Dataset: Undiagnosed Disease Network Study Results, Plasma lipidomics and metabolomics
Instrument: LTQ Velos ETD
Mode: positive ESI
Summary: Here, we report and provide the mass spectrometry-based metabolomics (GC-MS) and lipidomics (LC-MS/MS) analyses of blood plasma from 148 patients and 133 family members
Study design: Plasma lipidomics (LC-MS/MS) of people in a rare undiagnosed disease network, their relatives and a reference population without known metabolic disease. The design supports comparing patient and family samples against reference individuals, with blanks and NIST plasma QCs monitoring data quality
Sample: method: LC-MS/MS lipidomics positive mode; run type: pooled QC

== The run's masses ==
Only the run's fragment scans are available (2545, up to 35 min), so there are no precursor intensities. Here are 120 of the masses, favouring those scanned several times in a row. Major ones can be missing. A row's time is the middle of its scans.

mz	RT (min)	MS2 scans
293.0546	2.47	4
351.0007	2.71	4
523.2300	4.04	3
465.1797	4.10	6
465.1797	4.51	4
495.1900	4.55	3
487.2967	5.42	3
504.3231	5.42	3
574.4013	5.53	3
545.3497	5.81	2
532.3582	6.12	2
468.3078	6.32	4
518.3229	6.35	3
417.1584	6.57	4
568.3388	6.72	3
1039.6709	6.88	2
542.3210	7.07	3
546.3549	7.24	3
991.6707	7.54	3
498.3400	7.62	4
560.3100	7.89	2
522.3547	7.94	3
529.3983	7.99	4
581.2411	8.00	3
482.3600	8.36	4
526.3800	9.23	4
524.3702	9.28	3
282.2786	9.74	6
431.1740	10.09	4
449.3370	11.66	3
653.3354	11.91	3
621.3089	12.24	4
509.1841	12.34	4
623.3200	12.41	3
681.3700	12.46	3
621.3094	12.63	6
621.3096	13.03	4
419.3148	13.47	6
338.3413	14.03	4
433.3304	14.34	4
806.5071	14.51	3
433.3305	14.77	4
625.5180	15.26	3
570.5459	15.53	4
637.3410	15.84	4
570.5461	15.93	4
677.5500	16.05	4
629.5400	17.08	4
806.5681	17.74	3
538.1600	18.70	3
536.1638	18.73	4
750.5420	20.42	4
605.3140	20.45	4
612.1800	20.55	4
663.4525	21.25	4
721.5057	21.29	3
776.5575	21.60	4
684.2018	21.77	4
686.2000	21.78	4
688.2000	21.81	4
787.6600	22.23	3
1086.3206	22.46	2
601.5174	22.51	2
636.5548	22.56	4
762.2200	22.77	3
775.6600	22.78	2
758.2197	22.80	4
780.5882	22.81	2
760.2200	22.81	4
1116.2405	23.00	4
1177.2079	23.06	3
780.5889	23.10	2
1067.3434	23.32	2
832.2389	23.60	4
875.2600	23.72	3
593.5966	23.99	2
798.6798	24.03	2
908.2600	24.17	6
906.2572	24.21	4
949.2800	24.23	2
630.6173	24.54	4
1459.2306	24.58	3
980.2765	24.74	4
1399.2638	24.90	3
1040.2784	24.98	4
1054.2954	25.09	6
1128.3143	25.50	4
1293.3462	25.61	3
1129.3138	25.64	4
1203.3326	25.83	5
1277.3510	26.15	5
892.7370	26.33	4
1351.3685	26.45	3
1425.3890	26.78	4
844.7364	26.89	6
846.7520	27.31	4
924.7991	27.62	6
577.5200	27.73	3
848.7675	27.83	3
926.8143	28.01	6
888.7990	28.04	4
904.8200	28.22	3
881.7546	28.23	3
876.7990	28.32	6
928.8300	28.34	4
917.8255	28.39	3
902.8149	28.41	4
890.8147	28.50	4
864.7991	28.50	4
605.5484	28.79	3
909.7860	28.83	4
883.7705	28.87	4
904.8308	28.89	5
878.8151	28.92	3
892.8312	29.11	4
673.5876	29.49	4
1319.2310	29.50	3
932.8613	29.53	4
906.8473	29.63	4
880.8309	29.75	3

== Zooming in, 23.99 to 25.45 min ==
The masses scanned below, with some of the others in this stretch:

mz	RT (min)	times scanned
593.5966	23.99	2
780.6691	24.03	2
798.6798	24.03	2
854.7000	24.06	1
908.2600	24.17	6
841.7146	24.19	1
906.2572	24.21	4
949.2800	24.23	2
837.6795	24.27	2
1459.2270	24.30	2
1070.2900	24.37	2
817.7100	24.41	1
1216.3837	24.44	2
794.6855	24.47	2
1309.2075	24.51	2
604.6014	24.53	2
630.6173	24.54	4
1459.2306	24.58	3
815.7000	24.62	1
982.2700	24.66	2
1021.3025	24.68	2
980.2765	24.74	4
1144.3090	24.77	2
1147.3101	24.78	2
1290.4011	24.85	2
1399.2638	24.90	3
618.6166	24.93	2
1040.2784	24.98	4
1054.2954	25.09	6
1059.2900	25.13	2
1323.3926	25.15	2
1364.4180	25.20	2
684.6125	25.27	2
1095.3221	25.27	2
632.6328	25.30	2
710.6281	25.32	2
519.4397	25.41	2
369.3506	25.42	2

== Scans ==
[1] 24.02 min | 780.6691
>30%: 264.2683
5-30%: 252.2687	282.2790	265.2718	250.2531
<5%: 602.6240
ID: Likely formula C47H91NO8 ([M+H-H2O]+, ion C47H90NO7+). (p = 0.99). Class: Sphingolipids.
Assigned peaks:
  602.6240: C41H80NO+ (loss of C6H10O6)
  282.2790: C18H36NO+
  264.2683: C18H34N+
  252.2687: C17H34N+
  250.2531: C17H32N+

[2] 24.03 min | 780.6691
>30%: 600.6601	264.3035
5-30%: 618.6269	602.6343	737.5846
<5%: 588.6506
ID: The ion is C47H90NO7+. This scan alone may not settle the call.

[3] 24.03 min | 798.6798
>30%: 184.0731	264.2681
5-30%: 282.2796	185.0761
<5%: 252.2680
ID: Level 3: HexCer 18:1;O2/23:0 | C47H91NO8 | [M+H]+. Double-bond positions are not determined.
Assigned peaks:
  282.2796: C18H36NO+
  264.2681: C18H34N+

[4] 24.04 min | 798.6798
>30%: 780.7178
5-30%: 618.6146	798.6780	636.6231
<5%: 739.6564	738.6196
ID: The ion is C47H92NO8+. This scan alone may not settle the call. Some main peaks are unassigned, so the spectrum may be mixed.

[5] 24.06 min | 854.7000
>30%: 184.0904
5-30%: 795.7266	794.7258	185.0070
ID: Best ion formula, uncertain: C50H97NO7P+. This scan alone may not settle the call. Some main peaks are unassigned, so the spectrum may be mixed.

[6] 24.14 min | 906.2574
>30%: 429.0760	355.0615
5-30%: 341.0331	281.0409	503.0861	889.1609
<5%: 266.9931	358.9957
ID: Likely siloxane background ion. This scan alone may not settle the call. (p = 0.93)

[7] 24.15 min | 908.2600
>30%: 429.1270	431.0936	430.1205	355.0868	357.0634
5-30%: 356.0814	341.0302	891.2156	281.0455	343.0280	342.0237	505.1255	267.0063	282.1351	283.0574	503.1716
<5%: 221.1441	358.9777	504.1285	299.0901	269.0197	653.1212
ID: Likely siloxane background ion. This scan alone may not settle the call. (p = 0.93)

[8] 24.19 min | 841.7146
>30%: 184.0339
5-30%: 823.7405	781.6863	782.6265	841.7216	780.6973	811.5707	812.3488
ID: Best ion formula, uncertain: C49H98N2O6P+. This scan alone may not settle the call. Some main peaks are unassigned, so the spectrum may be mixed.

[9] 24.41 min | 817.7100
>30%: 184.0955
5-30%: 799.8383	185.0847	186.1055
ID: Best ion formula, uncertain: C47H98N2O6P+. This scan alone may not settle the call.

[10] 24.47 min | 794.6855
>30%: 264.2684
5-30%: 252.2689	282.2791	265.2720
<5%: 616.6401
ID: Likely formula C48H93NO8 ([M+H-H2O]+, ion C48H92NO7+). (p = 0.99).
Assigned peaks:
  616.6401: C42H82NO+ (loss of C6H10O6)
  282.2791: C18H36NO+
  264.2684: C18H34N+
  252.2689: C17H34N+

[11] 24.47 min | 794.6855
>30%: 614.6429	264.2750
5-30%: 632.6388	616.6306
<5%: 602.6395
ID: The ion is C48H92NO7+. This scan alone may not settle the call.

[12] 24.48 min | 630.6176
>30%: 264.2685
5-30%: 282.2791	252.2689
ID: ceramide; Cer 18:1;O2/24:1; C42H81NO3; [M+H-H2O]+.
Assigned peaks:
  282.2791: C18H36NO+
  264.2685: C18H34N+
  252.2689: C17H34N+

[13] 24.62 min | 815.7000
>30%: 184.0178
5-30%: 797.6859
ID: Best ion formula, uncertain: C47H96N2O6P+.

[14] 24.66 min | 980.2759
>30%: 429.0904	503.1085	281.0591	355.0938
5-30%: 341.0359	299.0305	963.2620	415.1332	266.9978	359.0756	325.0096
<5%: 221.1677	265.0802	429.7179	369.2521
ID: Likely formula C45H51NO22 ([M+Na]+, ion C45H51NNaO22+). (p = 0.95).
Assigned peaks:
  415.1332: C29H19O3+
  359.0756: C18H15O8+
  355.0938: C21H16NaO4+
  266.9978: C7H7O11+

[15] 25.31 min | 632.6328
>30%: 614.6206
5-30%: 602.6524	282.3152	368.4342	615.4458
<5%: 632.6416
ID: Best ion formula, uncertain: C42H82NO2+. (p = 0.61).
Assigned peaks:
  614.6206: C42H80NO+ (loss of H2O)
  282.3152: C19H40N+

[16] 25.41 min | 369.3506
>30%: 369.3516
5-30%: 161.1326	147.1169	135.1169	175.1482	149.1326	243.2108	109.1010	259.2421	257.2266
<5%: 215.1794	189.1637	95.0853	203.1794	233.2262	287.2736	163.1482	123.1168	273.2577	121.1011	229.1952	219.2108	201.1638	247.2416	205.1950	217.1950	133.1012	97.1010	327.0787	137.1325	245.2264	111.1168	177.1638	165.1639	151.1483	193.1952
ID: The ion is C27H45+. (p = 1.00). Class: Steroids and steroid derivatives.
Assigned peaks:
  369.3516: precursor
  287.2736: C21H35+ (loss of C6H10)
  273.2577: C20H33+ (loss of C7H12)
  259.2421: C19H31+ (loss of C8H14)
  257.2266: C19H29+ (loss of C8H16)
  247.2416: C18H31+ (loss of C9H14)
  245.2264: C18H29+ (loss of C9H16)
  243.2108: C18H27+ (loss of C9H18)
  233.2262: C17H29+ (loss of C10H16)
  229.1952: C17H25+ (loss of C10H20)
  219.2108: C16H27+ (loss of C11H18)
  217.1950: C16H25+ (loss of C11H20)
  215.1794: C16H23+ (loss of C11H22)
  205.1950: C15H25+ (loss of C12H20)
  203.1794: C15H23+ (loss of C12H22)
  201.1638: C15H21+ (loss of C12H24)
  193.1952: C14H25+ (loss of C13H20)
  189.1637: C14H21+ (loss of C13H24)
  177.1638: C13H21+ (loss of C14H24)
  175.1482: C13H19+ (loss of C14H26)
  165.1639: C12H21+
  163.1482: C12H19+
  161.1326: C12H17+
  151.1483: C11H19+
  149.1326: C11H17+
  147.1169: C11H15+
  137.1325: C10H17+
  135.1169: C10H15+
  133.1012: C10H13+
  123.1168: C9H15+
  121.1011: C9H13+
  111.1168: C8H15+
  109.1010: C8H13+
  97.1010: C7H13+
  95.0853: C7H11+

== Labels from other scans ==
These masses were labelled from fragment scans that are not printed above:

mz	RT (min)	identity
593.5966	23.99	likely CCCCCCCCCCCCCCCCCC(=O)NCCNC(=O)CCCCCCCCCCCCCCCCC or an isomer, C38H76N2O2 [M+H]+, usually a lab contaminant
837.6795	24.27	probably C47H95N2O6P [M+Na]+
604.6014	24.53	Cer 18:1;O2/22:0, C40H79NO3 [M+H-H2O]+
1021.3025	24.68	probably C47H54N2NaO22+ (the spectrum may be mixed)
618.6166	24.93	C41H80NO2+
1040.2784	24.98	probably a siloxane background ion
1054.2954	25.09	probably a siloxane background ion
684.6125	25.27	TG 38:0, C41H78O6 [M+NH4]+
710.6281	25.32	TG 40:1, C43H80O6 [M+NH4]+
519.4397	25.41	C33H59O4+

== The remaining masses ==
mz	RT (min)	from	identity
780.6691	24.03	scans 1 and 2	probably C47H91NO8 [M+H-H2O]+
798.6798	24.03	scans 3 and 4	HexCer 18:1;O2/23:0, C47H91NO8 [M+H]+
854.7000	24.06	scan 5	tentatively C50H97NO7P+ (the spectrum may be mixed)
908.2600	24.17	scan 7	probably a siloxane background ion
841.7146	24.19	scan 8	tentatively C49H98N2O6P+ (the spectrum may be mixed)
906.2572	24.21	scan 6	probably a siloxane background ion
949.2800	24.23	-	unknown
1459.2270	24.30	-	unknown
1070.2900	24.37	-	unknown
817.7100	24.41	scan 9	tentatively C47H98N2O6P+
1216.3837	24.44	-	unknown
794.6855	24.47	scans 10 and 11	probably C48H93NO8 [M+H-H2O]+
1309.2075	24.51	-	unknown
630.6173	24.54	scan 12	Cer 18:1;O2/24:1, C42H81NO3 [M+H-H2O]+
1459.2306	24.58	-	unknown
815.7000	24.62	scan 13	tentatively C47H96N2O6P+
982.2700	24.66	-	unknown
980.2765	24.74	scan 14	probably C45H51NO22 [M+Na]+
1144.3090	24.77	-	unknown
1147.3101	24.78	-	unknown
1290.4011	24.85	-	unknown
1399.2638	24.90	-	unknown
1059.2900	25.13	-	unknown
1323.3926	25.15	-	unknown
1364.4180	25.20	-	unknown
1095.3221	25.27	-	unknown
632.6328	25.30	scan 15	tentatively C42H82NO2+
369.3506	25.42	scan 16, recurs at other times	C27H45+ (perhaps background, or a peak's tail)